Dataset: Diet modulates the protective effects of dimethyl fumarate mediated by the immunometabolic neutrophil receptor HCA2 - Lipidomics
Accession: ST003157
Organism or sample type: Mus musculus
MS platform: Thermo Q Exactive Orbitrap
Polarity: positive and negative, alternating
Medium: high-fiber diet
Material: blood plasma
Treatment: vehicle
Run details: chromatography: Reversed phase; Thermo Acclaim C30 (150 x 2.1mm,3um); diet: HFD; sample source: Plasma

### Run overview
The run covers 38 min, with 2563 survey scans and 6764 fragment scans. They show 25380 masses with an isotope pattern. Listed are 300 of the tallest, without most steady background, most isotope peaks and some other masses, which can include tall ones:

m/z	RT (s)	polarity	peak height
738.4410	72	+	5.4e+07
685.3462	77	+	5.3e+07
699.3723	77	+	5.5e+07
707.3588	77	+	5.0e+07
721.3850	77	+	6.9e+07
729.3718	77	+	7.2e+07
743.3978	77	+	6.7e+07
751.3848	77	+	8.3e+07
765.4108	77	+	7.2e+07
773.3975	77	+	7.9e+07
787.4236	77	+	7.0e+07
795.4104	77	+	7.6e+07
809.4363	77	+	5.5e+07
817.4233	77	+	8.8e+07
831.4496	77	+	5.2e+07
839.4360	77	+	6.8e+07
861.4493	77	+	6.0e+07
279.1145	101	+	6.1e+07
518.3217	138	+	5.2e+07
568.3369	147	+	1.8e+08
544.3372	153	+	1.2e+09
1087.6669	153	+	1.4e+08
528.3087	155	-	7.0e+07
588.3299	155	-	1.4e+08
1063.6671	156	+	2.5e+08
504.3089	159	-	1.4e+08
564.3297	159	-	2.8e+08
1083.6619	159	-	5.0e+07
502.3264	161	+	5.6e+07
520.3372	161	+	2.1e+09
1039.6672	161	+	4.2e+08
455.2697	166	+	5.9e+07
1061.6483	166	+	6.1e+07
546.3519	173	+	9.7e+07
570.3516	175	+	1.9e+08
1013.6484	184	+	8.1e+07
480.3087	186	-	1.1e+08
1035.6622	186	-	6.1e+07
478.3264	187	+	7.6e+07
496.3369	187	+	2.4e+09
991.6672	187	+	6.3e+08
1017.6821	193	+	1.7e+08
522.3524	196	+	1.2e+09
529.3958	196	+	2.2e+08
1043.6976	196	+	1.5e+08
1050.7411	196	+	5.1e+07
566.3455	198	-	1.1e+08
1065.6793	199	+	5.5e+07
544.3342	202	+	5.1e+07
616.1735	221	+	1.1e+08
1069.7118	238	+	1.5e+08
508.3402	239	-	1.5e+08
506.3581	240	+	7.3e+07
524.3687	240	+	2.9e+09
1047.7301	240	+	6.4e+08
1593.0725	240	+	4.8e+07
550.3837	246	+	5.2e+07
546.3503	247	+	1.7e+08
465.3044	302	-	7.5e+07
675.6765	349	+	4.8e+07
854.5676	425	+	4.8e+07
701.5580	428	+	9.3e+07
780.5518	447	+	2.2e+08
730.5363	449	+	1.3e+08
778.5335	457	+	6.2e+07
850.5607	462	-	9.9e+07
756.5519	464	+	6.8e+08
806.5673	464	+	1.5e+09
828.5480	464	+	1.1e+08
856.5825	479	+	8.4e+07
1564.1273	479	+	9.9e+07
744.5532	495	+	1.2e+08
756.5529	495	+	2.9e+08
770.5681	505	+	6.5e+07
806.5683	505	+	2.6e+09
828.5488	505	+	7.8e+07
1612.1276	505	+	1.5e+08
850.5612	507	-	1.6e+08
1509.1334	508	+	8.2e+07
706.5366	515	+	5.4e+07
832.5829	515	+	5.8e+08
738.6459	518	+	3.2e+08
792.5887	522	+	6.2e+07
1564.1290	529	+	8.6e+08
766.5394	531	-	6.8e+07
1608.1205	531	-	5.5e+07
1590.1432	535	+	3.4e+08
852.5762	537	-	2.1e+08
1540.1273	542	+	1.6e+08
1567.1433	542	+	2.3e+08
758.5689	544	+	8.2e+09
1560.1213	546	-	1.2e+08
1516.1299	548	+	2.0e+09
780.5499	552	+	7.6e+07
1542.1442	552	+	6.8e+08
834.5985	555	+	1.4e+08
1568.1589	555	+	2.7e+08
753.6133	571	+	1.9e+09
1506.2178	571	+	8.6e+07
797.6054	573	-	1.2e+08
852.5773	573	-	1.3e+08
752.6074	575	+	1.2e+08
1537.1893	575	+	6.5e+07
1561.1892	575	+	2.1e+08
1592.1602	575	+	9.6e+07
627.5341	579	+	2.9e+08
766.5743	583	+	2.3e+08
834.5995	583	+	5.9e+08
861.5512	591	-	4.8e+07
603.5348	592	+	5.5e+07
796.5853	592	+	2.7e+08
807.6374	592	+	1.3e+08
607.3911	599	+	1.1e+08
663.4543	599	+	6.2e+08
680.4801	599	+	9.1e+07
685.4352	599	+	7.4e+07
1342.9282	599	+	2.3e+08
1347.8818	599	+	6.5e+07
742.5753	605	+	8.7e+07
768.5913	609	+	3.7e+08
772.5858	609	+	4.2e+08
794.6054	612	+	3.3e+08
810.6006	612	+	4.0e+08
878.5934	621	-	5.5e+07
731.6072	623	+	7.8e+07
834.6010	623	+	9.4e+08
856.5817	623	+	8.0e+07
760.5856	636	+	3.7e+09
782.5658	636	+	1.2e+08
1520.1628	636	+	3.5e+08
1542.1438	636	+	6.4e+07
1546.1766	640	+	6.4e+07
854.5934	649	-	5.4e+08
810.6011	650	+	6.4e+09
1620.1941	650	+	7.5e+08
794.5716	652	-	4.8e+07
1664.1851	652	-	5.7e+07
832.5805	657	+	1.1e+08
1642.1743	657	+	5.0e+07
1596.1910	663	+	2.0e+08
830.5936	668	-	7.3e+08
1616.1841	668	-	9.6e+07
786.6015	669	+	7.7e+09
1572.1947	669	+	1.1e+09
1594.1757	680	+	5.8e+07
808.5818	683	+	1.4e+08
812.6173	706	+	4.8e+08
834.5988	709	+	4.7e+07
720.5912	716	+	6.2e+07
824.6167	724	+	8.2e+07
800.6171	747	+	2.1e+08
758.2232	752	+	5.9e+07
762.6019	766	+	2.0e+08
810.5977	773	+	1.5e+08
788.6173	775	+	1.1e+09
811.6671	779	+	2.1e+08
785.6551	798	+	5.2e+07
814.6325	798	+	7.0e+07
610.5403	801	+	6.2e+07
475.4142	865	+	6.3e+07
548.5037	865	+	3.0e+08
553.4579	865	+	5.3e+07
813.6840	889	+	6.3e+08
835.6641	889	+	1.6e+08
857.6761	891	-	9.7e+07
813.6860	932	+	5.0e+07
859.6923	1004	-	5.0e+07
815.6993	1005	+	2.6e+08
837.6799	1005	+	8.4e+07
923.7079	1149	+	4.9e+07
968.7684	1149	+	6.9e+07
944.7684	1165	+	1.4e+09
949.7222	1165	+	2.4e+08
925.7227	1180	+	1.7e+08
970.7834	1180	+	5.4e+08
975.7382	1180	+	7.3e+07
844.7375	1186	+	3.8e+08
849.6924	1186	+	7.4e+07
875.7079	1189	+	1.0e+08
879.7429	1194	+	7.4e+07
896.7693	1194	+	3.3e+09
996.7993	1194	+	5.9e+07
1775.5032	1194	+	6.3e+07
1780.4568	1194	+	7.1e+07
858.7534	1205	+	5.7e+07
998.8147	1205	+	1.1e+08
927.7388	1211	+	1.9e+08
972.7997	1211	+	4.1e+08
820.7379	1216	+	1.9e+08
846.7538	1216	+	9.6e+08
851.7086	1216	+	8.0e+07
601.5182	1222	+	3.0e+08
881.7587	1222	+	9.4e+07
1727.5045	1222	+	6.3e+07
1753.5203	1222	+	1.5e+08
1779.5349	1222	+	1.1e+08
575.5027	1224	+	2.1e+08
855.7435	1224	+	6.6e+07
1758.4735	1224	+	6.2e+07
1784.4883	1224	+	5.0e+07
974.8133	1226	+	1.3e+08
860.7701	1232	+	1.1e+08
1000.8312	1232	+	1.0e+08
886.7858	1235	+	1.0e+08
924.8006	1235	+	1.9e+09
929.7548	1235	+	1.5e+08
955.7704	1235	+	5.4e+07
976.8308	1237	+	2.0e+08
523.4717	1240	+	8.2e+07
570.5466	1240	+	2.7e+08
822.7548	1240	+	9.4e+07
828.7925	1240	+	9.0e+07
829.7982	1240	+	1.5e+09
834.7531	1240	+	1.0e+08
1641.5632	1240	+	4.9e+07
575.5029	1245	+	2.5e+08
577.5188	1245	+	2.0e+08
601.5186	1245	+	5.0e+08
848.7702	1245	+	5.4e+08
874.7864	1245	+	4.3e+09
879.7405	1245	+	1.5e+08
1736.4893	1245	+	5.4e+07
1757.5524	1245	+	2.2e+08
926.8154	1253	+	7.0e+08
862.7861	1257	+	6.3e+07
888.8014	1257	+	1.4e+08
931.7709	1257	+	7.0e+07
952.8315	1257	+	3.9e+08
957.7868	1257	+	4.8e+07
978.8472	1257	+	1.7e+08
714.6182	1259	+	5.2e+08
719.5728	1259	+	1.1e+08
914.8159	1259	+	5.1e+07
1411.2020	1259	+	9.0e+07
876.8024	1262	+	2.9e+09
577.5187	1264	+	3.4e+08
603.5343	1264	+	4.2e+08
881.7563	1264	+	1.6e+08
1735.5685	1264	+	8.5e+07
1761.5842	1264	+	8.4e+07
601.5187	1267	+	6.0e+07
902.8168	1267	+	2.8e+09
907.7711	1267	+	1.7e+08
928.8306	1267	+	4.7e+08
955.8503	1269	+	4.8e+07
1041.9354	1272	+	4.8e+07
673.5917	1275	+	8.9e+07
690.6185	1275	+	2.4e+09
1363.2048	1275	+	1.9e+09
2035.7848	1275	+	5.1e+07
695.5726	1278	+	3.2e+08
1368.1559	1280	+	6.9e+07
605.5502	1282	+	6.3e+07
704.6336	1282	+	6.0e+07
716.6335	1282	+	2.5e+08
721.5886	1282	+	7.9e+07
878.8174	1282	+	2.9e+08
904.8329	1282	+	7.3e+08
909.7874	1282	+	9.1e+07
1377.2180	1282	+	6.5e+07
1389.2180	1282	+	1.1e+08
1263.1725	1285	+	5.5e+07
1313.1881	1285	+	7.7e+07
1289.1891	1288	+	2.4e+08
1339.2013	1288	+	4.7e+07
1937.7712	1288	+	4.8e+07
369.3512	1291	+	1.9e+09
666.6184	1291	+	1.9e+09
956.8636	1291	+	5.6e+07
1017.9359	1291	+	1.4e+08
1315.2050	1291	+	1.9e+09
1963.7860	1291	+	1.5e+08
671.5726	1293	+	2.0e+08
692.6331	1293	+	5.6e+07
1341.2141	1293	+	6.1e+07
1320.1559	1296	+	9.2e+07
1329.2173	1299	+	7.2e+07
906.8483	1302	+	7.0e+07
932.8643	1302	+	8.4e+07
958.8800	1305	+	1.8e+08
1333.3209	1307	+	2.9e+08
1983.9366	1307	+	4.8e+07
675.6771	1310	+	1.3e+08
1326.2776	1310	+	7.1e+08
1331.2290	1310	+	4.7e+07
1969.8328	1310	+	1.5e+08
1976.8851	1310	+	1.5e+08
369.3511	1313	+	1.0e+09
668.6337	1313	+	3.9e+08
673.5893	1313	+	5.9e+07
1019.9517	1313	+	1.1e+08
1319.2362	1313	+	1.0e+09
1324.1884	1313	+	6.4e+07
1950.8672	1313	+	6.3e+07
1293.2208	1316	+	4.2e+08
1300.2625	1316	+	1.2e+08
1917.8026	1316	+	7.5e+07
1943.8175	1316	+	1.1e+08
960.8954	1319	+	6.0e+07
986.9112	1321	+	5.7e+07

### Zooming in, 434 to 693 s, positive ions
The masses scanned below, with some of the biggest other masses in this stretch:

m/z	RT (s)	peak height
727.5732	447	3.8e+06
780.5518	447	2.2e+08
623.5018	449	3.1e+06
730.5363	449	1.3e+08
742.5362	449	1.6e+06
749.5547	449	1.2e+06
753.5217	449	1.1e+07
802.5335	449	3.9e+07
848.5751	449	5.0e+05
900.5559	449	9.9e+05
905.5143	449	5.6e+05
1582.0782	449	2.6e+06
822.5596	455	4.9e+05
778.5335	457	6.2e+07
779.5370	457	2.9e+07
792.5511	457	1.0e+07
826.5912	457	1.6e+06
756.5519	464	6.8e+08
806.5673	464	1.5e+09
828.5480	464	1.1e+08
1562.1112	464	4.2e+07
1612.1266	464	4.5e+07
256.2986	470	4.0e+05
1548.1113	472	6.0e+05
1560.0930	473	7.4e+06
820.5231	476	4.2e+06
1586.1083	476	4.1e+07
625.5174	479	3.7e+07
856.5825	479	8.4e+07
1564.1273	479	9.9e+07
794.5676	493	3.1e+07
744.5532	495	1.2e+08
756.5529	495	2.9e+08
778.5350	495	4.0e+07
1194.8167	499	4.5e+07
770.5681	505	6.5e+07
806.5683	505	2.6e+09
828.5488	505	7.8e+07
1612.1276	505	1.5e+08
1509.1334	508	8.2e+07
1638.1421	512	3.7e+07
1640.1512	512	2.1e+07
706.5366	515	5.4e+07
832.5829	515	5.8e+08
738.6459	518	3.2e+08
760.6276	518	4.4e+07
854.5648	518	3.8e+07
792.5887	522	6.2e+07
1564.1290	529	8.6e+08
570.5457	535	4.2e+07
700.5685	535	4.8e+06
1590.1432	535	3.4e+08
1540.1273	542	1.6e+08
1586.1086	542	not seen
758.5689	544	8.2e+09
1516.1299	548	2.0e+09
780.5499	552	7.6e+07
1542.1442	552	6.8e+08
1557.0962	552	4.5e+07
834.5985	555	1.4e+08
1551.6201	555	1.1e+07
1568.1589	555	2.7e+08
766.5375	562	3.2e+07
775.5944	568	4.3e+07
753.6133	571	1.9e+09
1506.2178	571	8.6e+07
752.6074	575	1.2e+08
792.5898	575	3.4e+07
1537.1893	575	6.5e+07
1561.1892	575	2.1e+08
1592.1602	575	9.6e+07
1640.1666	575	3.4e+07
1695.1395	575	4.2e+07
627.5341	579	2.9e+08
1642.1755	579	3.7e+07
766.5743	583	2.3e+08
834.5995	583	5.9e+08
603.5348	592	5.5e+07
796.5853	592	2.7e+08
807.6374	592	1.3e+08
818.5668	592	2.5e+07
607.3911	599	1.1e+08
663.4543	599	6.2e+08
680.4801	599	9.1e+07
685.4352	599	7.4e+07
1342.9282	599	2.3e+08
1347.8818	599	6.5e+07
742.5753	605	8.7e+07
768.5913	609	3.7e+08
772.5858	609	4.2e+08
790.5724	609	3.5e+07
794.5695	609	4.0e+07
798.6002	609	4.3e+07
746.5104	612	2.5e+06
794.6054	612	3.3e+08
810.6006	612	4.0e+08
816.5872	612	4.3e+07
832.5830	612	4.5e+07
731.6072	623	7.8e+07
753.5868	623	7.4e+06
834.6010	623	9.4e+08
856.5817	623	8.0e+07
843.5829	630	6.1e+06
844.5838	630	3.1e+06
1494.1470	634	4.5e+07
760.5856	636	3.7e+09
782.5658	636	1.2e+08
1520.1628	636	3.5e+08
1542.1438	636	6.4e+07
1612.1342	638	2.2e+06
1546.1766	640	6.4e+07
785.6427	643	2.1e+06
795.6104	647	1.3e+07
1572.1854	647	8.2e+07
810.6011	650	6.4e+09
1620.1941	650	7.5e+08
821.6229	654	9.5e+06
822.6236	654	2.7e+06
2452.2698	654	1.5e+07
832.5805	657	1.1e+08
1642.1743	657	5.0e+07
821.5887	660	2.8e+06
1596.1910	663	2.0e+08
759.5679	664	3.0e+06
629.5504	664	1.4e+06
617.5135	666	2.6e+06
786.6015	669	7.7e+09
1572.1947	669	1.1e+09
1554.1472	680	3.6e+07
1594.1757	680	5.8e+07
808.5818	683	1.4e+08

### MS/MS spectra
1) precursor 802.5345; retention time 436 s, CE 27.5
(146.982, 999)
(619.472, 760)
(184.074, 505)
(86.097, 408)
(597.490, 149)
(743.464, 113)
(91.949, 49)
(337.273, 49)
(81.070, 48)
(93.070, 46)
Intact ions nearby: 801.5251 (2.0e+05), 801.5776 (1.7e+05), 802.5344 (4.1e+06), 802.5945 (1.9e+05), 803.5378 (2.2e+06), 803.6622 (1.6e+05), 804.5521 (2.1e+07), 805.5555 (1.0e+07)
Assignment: [M+Na]+ of PC 36:5, C44H78NO8P.
Peak formulas, by exact mass:
81.070: C6H9+
86.097: C5H12N+
93.070: C7H9+
146.982: C2H5NaO4P+
743.464: C41H69NaO8P+

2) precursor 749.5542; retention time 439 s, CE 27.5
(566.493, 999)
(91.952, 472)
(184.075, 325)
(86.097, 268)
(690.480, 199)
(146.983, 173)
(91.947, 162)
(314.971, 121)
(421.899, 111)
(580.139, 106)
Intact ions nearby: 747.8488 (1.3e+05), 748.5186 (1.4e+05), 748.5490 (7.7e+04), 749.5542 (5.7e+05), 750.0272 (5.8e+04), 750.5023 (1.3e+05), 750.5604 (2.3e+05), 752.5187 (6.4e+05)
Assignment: Ion C41H79N2NaO6P+, likely [M+Na]+ of C41H79N2O6P; structure open. A better scan would help confirm this.
Peak formulas, by exact mass:
86.097: C5H12N+
146.983: C2H5NaO4P+

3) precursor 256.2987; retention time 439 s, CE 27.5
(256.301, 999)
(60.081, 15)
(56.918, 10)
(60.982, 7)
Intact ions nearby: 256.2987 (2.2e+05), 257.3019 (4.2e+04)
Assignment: The ion is C17H38N+.

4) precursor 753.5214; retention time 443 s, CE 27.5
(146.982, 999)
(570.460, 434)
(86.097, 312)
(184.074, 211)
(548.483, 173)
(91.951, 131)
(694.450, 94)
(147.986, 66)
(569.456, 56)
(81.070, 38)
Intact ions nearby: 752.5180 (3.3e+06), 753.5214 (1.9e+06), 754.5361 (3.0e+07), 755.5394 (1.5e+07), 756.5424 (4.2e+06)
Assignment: A weak lead: PC 32:2, C40H76NO8P, [M+Na]+. The selected precursor is its M+1 isotope peak.

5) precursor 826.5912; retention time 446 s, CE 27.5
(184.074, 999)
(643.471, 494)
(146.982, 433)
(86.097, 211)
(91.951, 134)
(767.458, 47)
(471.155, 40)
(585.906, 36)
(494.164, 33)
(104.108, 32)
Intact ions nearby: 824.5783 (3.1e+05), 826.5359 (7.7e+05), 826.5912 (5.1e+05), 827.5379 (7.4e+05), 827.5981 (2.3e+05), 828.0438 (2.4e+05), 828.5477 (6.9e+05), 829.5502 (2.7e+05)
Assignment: Probably PC 38:4;O, C46H84NO9P, as [M+H]+. The spectrum may be mixed.
Peak formulas, by exact mass:
86.097: C5H12N+
184.074: C5H15NO4P+
643.471: C36H68O7P+

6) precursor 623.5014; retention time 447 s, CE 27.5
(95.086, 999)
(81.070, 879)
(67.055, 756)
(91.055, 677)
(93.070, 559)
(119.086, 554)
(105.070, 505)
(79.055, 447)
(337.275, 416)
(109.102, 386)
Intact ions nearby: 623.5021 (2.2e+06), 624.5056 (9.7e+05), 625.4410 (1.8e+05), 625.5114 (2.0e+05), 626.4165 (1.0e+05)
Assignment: Ion formula probably C41H67O4+.
Peak formulas, by exact mass:
67.055: C5H7+
79.055: C6H7+
81.070: C6H9+
91.055: C7H7+
93.070: C7H9+
95.086: C7H11+
105.070: C8H9+
109.102: C8H13+
119.086: C9H11+
337.275: C21H37O3+

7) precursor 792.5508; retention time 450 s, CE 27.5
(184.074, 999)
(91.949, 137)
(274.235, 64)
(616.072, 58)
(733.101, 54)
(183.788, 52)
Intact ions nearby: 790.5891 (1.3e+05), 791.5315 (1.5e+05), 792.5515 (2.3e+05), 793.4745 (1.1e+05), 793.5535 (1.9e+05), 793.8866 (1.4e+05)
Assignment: Ion formula probably C45H79NO8P+.
Peak formulas, by exact mass:
184.074: C5H15NO4P+

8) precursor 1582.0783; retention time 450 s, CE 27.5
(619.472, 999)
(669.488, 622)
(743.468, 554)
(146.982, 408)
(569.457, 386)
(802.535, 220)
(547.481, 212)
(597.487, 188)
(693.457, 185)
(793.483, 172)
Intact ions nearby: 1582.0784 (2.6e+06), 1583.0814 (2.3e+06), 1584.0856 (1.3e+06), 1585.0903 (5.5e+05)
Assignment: This mass peaks at the same time as that of scan 1, and the two masses fit one molecule, C44H78NO8P, as [M+Na]+ there and [2M+Na]+ here. That would make the ion C88H156N2NaO16P2+.

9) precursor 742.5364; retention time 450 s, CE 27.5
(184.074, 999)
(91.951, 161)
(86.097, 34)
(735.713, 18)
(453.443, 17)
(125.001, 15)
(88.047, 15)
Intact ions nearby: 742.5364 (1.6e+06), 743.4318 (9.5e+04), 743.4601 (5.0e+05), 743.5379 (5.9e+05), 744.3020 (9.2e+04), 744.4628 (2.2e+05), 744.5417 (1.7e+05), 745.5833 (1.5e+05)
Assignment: Ion formula probably C41H77NO8P+.
Peak formulas, by exact mass:
184.074: C5H15NO4P+

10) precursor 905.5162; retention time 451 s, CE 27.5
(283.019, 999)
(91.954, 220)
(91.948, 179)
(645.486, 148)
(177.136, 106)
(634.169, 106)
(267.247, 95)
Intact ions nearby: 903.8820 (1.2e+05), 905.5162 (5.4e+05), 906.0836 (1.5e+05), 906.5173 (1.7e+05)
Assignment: Ion C47H79NaO13P+, likely [M+Na]+ of C47H79O13P; structure open.
Peak formulas, by exact mass:
283.019: C6H13NaO9P+

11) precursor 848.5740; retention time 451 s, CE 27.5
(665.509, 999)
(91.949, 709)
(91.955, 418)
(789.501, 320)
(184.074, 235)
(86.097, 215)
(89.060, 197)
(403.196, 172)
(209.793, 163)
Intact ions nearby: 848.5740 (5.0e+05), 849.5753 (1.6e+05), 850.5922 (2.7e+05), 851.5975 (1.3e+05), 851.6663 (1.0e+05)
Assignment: Neutral losses: C3H9N to 789.501. Low-mass fragments fit 89.060 C4H9O2+, 86.097 C5H12N+. No confident formula. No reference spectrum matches.

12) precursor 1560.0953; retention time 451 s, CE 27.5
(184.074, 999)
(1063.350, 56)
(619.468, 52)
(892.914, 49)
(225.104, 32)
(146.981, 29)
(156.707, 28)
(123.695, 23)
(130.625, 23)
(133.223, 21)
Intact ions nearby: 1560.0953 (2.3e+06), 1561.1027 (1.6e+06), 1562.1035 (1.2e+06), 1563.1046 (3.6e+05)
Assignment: Probably PC 36:5, C44H78NO8P, as [2M+H]+. This ion alone may not settle the call.
Peak formulas, by exact mass:
184.074: C5H15NO4P+

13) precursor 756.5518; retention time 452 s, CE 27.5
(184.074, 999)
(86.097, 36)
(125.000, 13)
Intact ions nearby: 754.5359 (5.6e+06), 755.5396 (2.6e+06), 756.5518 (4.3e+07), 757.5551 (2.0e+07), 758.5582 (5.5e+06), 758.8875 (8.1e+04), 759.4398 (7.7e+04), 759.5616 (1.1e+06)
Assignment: Ion C42H79NO8P+, likely [M+H]+ of C42H78NO8P; structure open. Class: Glycerophospholipids.
Peak formulas, by exact mass:
184.074: C5H15NO4P+

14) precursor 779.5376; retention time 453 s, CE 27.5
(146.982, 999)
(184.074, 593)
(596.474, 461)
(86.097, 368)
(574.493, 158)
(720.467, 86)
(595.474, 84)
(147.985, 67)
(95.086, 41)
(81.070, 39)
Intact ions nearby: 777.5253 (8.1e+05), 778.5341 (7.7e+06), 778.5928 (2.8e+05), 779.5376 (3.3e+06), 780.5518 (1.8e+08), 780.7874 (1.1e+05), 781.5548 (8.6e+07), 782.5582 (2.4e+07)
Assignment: Probably PC 34:3, C42H78NO8P, as [M+Na]+. The selected precursor is its M+1 isotope peak.

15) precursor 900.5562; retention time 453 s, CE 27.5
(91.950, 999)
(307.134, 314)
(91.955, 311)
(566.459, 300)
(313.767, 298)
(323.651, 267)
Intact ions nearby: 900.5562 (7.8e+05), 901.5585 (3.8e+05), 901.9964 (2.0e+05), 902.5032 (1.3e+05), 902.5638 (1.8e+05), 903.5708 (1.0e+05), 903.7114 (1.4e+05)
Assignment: Elutes with scan 10, and together they fit one molecule, C47H79O13P, as [M+Na]+ there and [M+NH4]+ here. The ion is then C47H83NO13P+.

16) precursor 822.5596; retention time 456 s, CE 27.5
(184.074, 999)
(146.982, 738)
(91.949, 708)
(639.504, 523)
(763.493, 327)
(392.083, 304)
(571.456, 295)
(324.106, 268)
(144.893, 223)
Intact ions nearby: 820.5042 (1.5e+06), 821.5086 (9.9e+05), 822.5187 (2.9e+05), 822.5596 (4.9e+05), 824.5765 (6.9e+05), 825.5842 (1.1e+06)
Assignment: Ion formula probably C44H82NNaO9P+.
Peak formulas, by exact mass:
146.982: C2H5NaO4P+
763.493: C41H73NaO9P+

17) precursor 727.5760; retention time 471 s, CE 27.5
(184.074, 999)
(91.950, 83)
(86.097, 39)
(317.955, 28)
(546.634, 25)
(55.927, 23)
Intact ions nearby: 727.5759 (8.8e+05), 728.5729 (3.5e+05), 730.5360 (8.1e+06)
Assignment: This mass peaks at the same time as that of scan 2, and together they fit one molecule, C41H79N2O6P, as [M+Na]+ there and [M+H]+ here. [M+H]+ of SM 36:3;O2, C41H79N2O6P (rule-based lipid annotation).
Peak formulas, by exact mass:
184.074: C5H15NO4P+

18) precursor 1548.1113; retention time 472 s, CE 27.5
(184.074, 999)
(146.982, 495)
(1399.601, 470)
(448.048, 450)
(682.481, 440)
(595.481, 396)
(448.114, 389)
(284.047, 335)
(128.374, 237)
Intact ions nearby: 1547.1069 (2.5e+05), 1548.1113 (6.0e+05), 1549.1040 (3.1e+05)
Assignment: Ion formula probably C84H161N2O18P2+. This ion alone may not settle the call.

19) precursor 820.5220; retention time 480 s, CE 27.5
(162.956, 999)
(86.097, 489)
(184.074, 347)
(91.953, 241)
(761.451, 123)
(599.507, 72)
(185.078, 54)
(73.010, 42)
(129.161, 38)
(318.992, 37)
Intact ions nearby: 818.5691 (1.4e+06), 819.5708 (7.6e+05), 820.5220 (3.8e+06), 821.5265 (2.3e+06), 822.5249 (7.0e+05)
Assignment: Neutral losses: C3H9N to 761.451. Low-mass fragments fit 86.097 C5H12N+. No confident formula. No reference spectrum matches.

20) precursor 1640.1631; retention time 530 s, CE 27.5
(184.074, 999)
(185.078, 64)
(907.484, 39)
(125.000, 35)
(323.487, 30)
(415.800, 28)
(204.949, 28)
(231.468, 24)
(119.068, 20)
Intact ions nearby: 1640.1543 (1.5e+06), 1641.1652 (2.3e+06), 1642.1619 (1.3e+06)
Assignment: Ion formula probably C94H165N2O16P2+.
Peak formulas, by exact mass:
184.074: C5H15NO4P+

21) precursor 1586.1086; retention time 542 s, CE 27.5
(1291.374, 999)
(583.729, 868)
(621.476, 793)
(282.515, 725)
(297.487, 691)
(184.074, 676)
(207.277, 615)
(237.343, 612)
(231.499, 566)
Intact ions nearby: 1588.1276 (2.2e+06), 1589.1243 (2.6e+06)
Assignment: The ion is C88H160N2NaO16P2+. This ion alone may not settle the call. Much of the strong signal is not assigned to this ion.

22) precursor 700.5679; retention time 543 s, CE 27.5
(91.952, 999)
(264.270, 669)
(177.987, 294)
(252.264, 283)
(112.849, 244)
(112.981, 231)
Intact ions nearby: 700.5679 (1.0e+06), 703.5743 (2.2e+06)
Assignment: The fragments point to hexosylceramide: HexCer 18:1;O2/16:0, C40H77NO8, [M+H]+.
Peak formulas, by exact mass:
264.270: C18H34N+

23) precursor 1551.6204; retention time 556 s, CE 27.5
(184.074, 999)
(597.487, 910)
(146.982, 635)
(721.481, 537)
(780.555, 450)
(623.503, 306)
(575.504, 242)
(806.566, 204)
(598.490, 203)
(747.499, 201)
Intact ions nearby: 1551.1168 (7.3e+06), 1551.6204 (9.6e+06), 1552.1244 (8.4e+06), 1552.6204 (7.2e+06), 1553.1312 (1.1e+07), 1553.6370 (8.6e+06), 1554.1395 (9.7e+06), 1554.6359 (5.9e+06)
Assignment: Likely multiply charged ion. This ion alone may not settle the call.

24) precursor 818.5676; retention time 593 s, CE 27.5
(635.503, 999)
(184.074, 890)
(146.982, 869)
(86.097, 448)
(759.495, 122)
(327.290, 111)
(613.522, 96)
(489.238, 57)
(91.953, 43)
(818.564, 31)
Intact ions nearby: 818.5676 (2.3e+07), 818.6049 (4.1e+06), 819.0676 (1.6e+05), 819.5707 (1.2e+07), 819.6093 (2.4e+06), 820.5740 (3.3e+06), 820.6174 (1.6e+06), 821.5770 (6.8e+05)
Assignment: Ion C45H82NNaO8P+, likely [M+Na]+ of C45H82NO8P; structure open. Class: Glycerophospholipids.
Peak formulas, by exact mass:
86.097: C5H12N+
146.982: C2H5NaO4P+
327.290: C20H39O3+
489.238: C25H39NaO6P+
759.495: C42H73NaO8P+
818.564: C45H82NNaO8P+ precursor

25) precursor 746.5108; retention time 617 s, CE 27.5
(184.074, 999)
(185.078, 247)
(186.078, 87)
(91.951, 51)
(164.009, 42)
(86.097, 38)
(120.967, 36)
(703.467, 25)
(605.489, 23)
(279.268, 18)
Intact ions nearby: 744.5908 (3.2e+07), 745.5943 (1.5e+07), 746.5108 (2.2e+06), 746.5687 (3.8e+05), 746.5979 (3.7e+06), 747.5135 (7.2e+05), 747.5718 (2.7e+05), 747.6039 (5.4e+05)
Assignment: The ion is C41H74NNaO7P+. This ion alone may not settle the call.
Peak formulas, by exact mass:
164.009: C2H8NNaO4P+

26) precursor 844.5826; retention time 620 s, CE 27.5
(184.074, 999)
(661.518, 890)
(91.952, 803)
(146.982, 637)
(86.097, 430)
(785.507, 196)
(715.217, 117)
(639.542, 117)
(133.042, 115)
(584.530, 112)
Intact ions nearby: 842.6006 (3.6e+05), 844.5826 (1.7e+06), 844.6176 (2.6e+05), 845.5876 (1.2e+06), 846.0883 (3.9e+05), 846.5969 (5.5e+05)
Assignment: The ion is C47H84NNaO8P+. This ion alone may not settle the call.
Peak formulas, by exact mass:
86.097: C5H12N+
146.982: C2H5NaO4P+
785.507: C44H75NaO8P+

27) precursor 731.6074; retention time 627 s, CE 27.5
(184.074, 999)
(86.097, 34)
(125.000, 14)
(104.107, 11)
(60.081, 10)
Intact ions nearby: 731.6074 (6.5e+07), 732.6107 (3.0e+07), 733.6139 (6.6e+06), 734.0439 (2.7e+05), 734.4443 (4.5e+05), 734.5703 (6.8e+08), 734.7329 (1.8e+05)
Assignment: sphingomyelin; SM 36:1;O2; C41H83N2O6P; [M+H]+.
Peak formulas, by exact mass:
184.074: C5H15NO4P+

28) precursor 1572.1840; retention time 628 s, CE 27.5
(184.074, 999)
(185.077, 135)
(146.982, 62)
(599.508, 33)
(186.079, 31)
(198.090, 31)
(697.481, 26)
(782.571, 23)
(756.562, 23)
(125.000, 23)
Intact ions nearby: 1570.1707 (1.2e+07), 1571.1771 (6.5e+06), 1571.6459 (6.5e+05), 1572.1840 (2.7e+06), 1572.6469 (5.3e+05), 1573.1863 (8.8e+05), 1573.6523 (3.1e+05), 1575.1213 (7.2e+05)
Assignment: Probably PC 36:2, C44H84NO8P, as [2M+H]+. This ion alone may not settle the call.
Peak formulas, by exact mass:
184.074: C5H15NO4P+

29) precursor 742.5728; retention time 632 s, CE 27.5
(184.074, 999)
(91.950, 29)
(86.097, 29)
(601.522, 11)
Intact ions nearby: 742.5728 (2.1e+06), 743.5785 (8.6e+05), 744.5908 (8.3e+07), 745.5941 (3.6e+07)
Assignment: Ion C42H81NO7P+, likely [M+H]+ of C42H80NO7P; structure open.
Peak formulas, by exact mass:
184.074: C5H15NO4P+

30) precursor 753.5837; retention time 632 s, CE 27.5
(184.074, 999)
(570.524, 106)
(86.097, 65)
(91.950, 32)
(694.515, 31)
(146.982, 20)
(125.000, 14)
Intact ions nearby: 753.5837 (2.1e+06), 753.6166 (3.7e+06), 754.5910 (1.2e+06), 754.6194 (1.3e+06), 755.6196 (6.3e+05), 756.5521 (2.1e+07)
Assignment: Comes out with scan 27, and together they fit one molecule, C41H83N2O6P, as [M+H]+ there and [M+Na]+ here. That would make the ion C41H83N2NaO6P+.
Peak formulas, by exact mass:
86.097: C5H12N+

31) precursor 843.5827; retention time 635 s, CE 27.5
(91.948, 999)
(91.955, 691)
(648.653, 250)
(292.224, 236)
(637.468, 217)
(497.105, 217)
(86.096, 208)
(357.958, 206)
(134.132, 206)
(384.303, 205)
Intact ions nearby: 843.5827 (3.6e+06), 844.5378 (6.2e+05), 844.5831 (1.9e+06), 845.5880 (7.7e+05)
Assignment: Low-mass fragments fit 86.096 C5H12N+. No confident formula. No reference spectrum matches.

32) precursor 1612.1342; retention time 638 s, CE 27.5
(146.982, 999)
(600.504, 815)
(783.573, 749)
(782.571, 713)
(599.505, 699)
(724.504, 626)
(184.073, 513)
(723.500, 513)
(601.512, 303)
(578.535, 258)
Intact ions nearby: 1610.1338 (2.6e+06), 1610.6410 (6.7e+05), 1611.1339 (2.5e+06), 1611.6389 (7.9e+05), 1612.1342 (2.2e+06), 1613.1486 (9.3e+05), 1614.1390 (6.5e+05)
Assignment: Ion formula probably C92H161N2O16P2+. This ion alone may not settle the call. Much of the strong signal is not assigned to this ion.

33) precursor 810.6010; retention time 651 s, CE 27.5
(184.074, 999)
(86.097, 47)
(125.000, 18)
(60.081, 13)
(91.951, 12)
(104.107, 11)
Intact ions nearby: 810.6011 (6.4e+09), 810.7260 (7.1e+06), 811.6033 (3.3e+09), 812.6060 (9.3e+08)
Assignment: PC 38:4, C46H84NO8P, [M+H]+; phosphatidylcholine by its class-specific fragments. Only the total of carbons and double bonds is known.
Peak formulas, by exact mass:
86.097: C5H12N+
184.074: C5H15NO4P+

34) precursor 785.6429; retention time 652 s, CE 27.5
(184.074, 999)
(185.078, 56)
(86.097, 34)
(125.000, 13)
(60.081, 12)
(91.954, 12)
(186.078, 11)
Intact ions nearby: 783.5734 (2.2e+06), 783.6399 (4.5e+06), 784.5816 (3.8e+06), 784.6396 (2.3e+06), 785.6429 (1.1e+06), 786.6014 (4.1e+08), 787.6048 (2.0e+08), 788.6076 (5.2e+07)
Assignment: Probably SM 40:3;O2, C45H87N2O6P, as [M+H]+. The selected precursor is its M+2 isotope peak.

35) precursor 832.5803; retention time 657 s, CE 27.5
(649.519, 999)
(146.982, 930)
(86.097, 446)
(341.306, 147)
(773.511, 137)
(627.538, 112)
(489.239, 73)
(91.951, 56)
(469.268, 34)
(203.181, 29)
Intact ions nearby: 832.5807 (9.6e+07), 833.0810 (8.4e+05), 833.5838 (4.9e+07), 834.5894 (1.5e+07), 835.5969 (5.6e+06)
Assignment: Ion formula probably C46H84NNaO8P+.
Peak formulas, by exact mass:
86.097: C5H12N+
146.982: C2H5NaO4P+
341.306: C21H41O3+
489.239: C25H39NaO6P+
773.511: C43H75NaO8P+

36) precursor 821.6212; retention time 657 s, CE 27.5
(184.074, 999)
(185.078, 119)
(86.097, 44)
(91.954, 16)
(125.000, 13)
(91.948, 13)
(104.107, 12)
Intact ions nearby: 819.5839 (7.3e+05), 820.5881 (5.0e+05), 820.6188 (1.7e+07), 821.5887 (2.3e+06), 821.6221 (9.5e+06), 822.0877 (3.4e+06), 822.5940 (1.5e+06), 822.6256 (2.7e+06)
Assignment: Probably PC O-40:6, C48H86NO7P, as [M+H]+. The selected precursor is its M+1 isotope peak.

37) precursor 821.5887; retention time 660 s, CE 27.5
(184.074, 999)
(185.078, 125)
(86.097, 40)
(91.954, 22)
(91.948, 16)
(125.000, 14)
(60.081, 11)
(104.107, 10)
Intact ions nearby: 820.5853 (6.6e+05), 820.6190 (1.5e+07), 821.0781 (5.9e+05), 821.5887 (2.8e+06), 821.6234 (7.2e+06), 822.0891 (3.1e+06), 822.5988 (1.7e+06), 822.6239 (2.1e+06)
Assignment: Ion formula probably C47H83NO8P+. The spectrum may be mixed.

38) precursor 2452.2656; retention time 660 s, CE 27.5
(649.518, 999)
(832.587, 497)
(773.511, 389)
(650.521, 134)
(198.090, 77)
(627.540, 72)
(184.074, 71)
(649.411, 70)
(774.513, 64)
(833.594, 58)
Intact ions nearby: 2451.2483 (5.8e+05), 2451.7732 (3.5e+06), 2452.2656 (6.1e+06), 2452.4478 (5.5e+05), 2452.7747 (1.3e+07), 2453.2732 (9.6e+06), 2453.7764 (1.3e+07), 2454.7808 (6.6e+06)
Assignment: Likely multiply charged ion. This ion alone may not settle the call.

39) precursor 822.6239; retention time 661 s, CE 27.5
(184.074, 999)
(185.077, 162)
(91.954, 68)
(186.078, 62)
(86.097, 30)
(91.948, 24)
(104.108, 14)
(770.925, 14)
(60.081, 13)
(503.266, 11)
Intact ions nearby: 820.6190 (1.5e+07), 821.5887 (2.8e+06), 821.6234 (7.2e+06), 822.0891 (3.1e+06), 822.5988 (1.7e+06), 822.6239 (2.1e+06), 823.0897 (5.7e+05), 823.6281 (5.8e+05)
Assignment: A weak lead: PC O-40:6, C48H86NO7P, [M+H]+. The selected precursor is its M+2 isotope peak. The spectrum may be mixed.

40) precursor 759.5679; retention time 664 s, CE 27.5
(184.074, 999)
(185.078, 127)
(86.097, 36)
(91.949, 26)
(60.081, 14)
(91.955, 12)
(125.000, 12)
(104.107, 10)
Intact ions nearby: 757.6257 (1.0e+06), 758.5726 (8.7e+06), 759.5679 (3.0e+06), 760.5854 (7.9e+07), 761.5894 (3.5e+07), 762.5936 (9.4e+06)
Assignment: Probably PC 34:2, C42H80NO8P, as [M+H]+. The selected precursor is its M+1 isotope peak.

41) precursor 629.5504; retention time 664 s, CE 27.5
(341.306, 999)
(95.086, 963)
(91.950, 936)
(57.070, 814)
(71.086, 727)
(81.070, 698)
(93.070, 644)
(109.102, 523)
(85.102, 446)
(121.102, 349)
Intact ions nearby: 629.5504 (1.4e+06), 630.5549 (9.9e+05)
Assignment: Ion formula probably C41H73O4+.
Peak formulas, by exact mass:
57.070: C4H9+
71.086: C5H11+
81.070: C6H9+
85.102: C6H13+
93.070: C7H9+
95.086: C7H11+
109.102: C8H13+
121.102: C9H13+
341.306: C21H41O3+

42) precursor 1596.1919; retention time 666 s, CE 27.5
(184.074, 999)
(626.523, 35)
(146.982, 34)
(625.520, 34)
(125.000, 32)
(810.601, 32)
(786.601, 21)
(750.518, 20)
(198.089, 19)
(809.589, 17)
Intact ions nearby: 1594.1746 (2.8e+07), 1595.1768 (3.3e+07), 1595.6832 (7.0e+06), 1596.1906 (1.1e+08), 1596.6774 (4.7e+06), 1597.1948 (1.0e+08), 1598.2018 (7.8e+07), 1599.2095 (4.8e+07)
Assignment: Ion formula probably C90H169N2O16P2+.
Peak formulas, by exact mass:
184.074: C5H15NO4P+

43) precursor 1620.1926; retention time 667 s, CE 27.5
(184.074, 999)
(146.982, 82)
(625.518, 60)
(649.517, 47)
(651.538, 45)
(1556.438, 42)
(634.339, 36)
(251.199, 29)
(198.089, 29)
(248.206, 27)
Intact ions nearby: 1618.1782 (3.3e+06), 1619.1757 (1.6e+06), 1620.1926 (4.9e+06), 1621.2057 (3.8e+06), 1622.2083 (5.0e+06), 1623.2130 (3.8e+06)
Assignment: This mass peaks at the same time as that of scan 33, and the two masses fit one molecule, C46H84NO8P, as [M+H]+ there and [2M+H]+ here. [2M+H]+ of PC 38:4, C46H84NO8P. This ion alone may not settle the call.
Peak formulas, by exact mass:
184.074: C5H15NO4P+

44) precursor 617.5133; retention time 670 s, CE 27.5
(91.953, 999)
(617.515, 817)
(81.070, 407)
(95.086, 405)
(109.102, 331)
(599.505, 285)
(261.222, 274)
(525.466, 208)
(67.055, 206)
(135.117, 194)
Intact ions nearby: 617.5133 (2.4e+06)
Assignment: Ion formula probably C39H69O5+.
Peak formulas, by exact mass:
67.055: C5H7+
81.070: C6H9+
95.086: C7H11+
109.102: C8H13+
135.117: C10H15+
261.222: C18H29O+
525.466: C36H61O2+
599.505: C39H67O4+
617.515: C39H69O5+ precursor

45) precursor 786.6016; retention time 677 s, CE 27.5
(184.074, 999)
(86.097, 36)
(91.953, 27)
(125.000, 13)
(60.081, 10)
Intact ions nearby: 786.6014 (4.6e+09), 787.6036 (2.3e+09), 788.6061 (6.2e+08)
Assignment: [M+H]+ of PC 36:2, C44H84NO8P (rule-based lipid annotation).
Peak formulas, by exact mass:
184.074: C5H15NO4P+

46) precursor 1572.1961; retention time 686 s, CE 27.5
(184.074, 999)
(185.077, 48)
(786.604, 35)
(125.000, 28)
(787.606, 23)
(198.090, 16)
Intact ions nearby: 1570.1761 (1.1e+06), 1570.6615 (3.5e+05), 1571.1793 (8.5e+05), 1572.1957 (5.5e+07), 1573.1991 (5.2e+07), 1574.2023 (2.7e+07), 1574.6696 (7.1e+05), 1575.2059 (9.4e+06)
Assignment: Elutes with scan 45, and together they fit one molecule, C44H84NO8P, as [M+H]+ there and [2M+H]+ here. Probably PC 36:2, C44H84NO8P, as [2M+H]+. This ion alone may not settle the call.
Peak formulas, by exact mass:
184.074: C5H15NO4P+

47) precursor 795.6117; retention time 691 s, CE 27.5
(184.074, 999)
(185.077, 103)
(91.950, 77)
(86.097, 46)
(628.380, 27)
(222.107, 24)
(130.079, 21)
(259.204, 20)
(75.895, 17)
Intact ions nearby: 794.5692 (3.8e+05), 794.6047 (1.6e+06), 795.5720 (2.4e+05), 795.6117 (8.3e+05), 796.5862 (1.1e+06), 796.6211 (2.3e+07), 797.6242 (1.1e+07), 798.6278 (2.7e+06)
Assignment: Probably PC O-38:5, C46H84NO7P, as [M+H]+. The selected precursor is its M+1 isotope peak.

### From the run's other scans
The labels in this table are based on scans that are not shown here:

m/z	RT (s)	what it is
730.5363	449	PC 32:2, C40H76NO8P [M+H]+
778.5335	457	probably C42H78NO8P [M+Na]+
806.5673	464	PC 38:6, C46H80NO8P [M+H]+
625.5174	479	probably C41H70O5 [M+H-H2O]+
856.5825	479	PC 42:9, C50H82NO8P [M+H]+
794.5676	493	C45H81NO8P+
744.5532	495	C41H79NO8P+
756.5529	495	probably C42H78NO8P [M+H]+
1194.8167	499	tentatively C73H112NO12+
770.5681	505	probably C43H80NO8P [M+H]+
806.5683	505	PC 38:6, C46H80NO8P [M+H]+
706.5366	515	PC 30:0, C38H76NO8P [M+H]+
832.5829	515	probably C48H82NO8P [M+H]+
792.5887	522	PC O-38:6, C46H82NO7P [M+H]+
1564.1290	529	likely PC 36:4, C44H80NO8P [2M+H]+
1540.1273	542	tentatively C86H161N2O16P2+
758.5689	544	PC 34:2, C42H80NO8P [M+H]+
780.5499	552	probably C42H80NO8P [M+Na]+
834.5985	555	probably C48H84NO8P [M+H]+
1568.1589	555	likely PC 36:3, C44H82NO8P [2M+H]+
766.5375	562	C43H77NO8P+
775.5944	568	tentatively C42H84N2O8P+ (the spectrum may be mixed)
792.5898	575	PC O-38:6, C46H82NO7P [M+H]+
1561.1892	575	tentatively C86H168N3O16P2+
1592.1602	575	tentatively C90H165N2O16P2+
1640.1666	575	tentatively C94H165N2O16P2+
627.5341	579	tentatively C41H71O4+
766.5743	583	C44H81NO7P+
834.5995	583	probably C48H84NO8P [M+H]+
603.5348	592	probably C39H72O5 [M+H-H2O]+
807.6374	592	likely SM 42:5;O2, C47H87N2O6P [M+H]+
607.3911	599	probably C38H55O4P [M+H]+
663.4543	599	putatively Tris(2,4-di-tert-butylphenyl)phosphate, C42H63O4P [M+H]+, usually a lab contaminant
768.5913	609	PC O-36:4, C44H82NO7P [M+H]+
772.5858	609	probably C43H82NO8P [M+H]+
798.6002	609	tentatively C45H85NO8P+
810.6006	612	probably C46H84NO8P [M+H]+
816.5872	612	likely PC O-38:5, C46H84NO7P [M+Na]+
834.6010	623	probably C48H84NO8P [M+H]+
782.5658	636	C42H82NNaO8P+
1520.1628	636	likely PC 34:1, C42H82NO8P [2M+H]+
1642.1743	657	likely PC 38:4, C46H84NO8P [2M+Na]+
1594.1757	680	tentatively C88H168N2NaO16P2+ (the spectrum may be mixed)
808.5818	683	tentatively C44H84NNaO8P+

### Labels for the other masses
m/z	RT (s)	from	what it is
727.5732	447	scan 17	SM 36:3;O2, C41H79N2O6P [M+H]+
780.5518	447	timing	probably [M+H]+ of the molecule that gives 802.5335 (PC 36:5)
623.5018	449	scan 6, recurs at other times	tentatively C41H67O4+ (perhaps background, or a peak's tail)
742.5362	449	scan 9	tentatively C41H77NO8P+
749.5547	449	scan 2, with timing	probably [M+Na]+ of the molecule that gives 727.5732 (SM 36:3;O2)
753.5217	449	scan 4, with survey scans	probably an isotope peak of 752.5184
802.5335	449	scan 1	PC 36:5, C44H78NO8P [M+Na]+
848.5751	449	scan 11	not assigned
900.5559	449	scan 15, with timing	probably [M+NH4]+ of the molecule that gives 905.5143 (C47H79O13P)
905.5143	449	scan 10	probably C47H79O13P [M+Na]+
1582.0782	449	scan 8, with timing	probably [2M+Na]+ of the molecule that gives 802.5335 (PC 36:5)
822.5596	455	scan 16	tentatively C44H82NNaO9P+
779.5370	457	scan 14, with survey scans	probably an isotope peak of 778.5335
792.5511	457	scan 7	tentatively C45H79NO8P+
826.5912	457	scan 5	likely PC 38:4;O, C46H84NO9P [M+H]+ (the spectrum may be mixed)
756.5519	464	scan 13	probably C42H78NO8P [M+H]+
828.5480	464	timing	probably [M+Na]+ of the molecule that gives 806.5673 (PC 38:6)
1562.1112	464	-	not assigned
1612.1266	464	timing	probably [2M+H]+ of the molecule that gives 806.5673 (PC 38:6)
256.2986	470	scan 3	probably C17H38N+
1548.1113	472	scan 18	tentatively C84H161N2O18P2+
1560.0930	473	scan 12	likely PC 36:5, C44H78NO8P [2M+H]+
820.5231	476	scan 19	not assigned
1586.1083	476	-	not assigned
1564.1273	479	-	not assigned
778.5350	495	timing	probably [M+Na]+ of the molecule that gives 756.5529 (C42H78NO8P)
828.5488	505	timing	probably [M+Na]+ of the molecule that gives 806.5683 (PC 38:6)
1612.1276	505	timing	probably [2M+H]+ of the molecule that gives 806.5683 (PC 38:6)
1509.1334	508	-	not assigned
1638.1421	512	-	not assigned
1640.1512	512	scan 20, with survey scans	probably an isotope peak of 1638.1421, and not the ion that its scan alone suggests
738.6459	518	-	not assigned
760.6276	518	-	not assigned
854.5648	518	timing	probably [M+Na]+ of the molecule that gives 832.5829 (C48H82NO8P)
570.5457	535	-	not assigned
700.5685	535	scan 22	HexCer 18:1;O2/16:0, C40H77NO8 [M+H]+
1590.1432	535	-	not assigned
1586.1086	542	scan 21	probably C88H160N2NaO16P2+ (the spectrum may be mixed) (not in the survey scan, so doubtful)
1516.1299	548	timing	probably [2M+H]+ of the molecule that gives 758.5689 (PC 34:2)
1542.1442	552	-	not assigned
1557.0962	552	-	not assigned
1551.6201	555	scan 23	probably a multiply charged ion
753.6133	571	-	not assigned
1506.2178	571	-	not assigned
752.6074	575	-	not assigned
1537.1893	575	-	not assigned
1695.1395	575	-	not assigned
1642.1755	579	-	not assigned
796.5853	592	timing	probably [M+H]+ of the molecule that gives 818.5668 (C45H82NO8P)
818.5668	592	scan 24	probably C45H82NO8P [M+Na]+
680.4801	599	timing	probably [M+NH4]+ of the molecule that gives 663.4543 (putatively Tris(2,4-di-tert-butylphenyl)phosphate), usually a lab contaminant
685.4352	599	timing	probably [M+Na]+ of the molecule that gives 663.4543 (putatively Tris(2,4-di-tert-butylphenyl)phosphate), usually a lab contaminant
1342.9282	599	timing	probably [2M+NH4]+ of the molecule that gives 663.4543 (putatively Tris(2,4-di-tert-butylphenyl)phosphate), usually a lab contaminant
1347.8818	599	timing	probably [2M+Na]+ of the molecule that gives 663.4543 (putatively Tris(2,4-di-tert-butylphenyl)phosphate), usually a lab contaminant
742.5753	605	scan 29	probably C42H80NO7P [M+H]+
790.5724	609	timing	probably [M+Na]+ of the molecule that gives 768.5913 (PC O-36:4)
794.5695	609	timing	probably [M+Na]+ of the molecule that gives 772.5858 (C43H82NO8P)
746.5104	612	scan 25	probably C41H74NNaO7P+
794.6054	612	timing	probably [M+H]+ of the molecule that gives 816.5872 (likely PC O-38:5)
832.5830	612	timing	probably [M+Na]+ of the molecule that gives 810.6006 (C46H84NO8P)
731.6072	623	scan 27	SM 36:1;O2, C41H83N2O6P [M+H]+
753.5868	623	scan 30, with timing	probably [M+Na]+ of the molecule that gives 731.6072 (SM 36:1;O2)
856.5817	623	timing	probably [M+Na]+ of the molecule that gives 834.6010 (C48H84NO8P)
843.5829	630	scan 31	not assigned
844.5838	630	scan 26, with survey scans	probably an isotope peak of 843.5829, and not the ion that its scan alone suggests
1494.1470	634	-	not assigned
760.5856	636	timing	probably [M+H]+ of the molecule that gives 1520.1628 (likely PC 34:1)
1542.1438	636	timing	probably [2M+Na]+ of the molecule that gives 1520.1628 (likely PC 34:1)
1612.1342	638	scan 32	tentatively C92H161N2O16P2+ (the spectrum may be mixed)
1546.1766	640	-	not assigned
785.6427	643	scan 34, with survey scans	probably an isotope peak of 783.6392
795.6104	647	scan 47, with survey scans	probably an isotope peak of 794.6056
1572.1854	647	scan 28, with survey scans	probably an isotope peak of 1570.1775, and not the ion that its scan alone suggests
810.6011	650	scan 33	PC 38:4, C46H84NO8P [M+H]+
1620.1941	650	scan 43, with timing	probably [2M+H]+ of the molecule that gives 810.6011 (PC 38:4)
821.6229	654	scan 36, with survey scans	probably an isotope peak of 820.6189
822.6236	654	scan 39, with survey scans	probably an isotope peak of 820.6189
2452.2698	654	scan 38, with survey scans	probably an isotope peak of 2451.7715
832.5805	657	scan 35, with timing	probably [M+Na]+ of the molecule that gives 1642.1743 (likely PC 38:4)
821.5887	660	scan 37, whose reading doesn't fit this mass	not assigned
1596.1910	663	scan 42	tentatively C90H169N2O16P2+
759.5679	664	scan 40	perhaps an isotope peak of C42H81NO8P+
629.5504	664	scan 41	tentatively C41H73O4+
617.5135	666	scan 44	tentatively C39H69O5+
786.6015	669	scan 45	PC 36:2, C44H84NO8P [M+H]+
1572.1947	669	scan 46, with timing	probably [2M+H]+ of the molecule that gives 786.6015 (PC 36:2)
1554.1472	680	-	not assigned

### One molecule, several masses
- At 447 s, 2 masses probably come from one molecule, SM 36:3;O2 (C41H79N2O6P): 727.5732 [M+H]+ and 749.5547 [M+Na]+.
- At 449 s, 3 masses probably come from one molecule, PC 36:5 (C44H78NO8P): 802.5335 [M+Na]+, 780.5518 [M+H]+ and 1582.0782 [2M+Na]+.
- At 449 s, 2 masses probably come from one molecule, C47H79O13P: 905.5143 [M+Na]+ and 900.5559 [M+NH4]+.
- At 464 s, 3 masses probably come from one molecule, PC 38:6 (C46H80NO8P): 806.5673 [M+H]+, 828.5480 [M+Na]+ and 1612.1266 [2M+H]+.
- At 495 s, 2 masses probably come from one molecule, C42H78NO8P: 756.5529 [M+H]+ and 778.5350 [M+Na]+.
- At 505 s, 3 masses probably come from one molecule, PC 38:6 (C46H80NO8P): 806.5683 [M+H]+, 828.5488 [M+Na]+ and 1612.1276 [2M+H]+.
- At 515 s, 2 masses probably come from one molecule, C48H82NO8P: 832.5829 [M+H]+ and 854.5648 [M+Na]+.
- At 544 s, 2 masses probably come from one molecule, PC 34:2 (C42H80NO8P): 758.5689 [M+H]+ and 1516.1299 [2M+H]+.
- At 592 s, 2 masses probably come from one molecule, C45H82NO8P: 818.5668 [M+Na]+ and 796.5853 [M+H]+.
- At 599 s, 5 masses probably come from one molecule, putatively Tris(2,4-di-tert-butylphenyl)phosphate (C42H63O4P), usually a lab contaminant: 663.4543 [M+H]+, 685.4352 [M+Na]+, 680.4801 [M+NH4]+, 1347.8818 [2M+Na]+ and 1342.9282 [2M+NH4]+.
- At 609 s, 2 masses probably come from one molecule, PC O-36:4 (C44H82NO7P): 768.5913 [M+H]+ and 790.5724 [M+Na]+.
- At 609 s, 2 masses probably come from one molecule, C43H82NO8P: 772.5858 [M+H]+ and 794.5695 [M+Na]+.
- At 612 s, 2 masses probably come from one molecule, likely PC O-38:5 (C46H84NO7P): 816.5872 [M+Na]+ and 794.6054 [M+H]+.
- At 612 s, 2 masses probably come from one molecule, C46H84NO8P: 810.6006 [M+H]+ and 832.5830 [M+Na]+.
- At 623 s, 2 masses probably come from one molecule, SM 36:1;O2 (C41H83N2O6P): 731.6072 [M+H]+ and 753.5868 [M+Na]+.
- At 623 s, 2 masses probably come from one molecule, C48H84NO8P: 834.6010 [M+H]+ and 856.5817 [M+Na]+.
- At 636 s, 3 masses probably come from one molecule, likely PC 34:1 (C42H82NO8P): 1520.1628 [2M+H]+, 760.5856 [M+H]+ and 1542.1438 [2M+Na]+.
- At 650 s, 2 masses probably come from one molecule, PC 38:4 (C46H84NO8P): 810.6011 [M+H]+ and 1620.1941 [2M+H]+.
- At 657 s, 2 masses probably come from one molecule, likely PC 38:4 (C46H84NO8P): 1642.1743 [2M+Na]+ and 832.5805 [M+Na]+.
- At 669 s, 2 masses probably come from one molecule, PC 36:2 (C44H84NO8P): 786.6015 [M+H]+ and 1572.1947 [2M+H]+.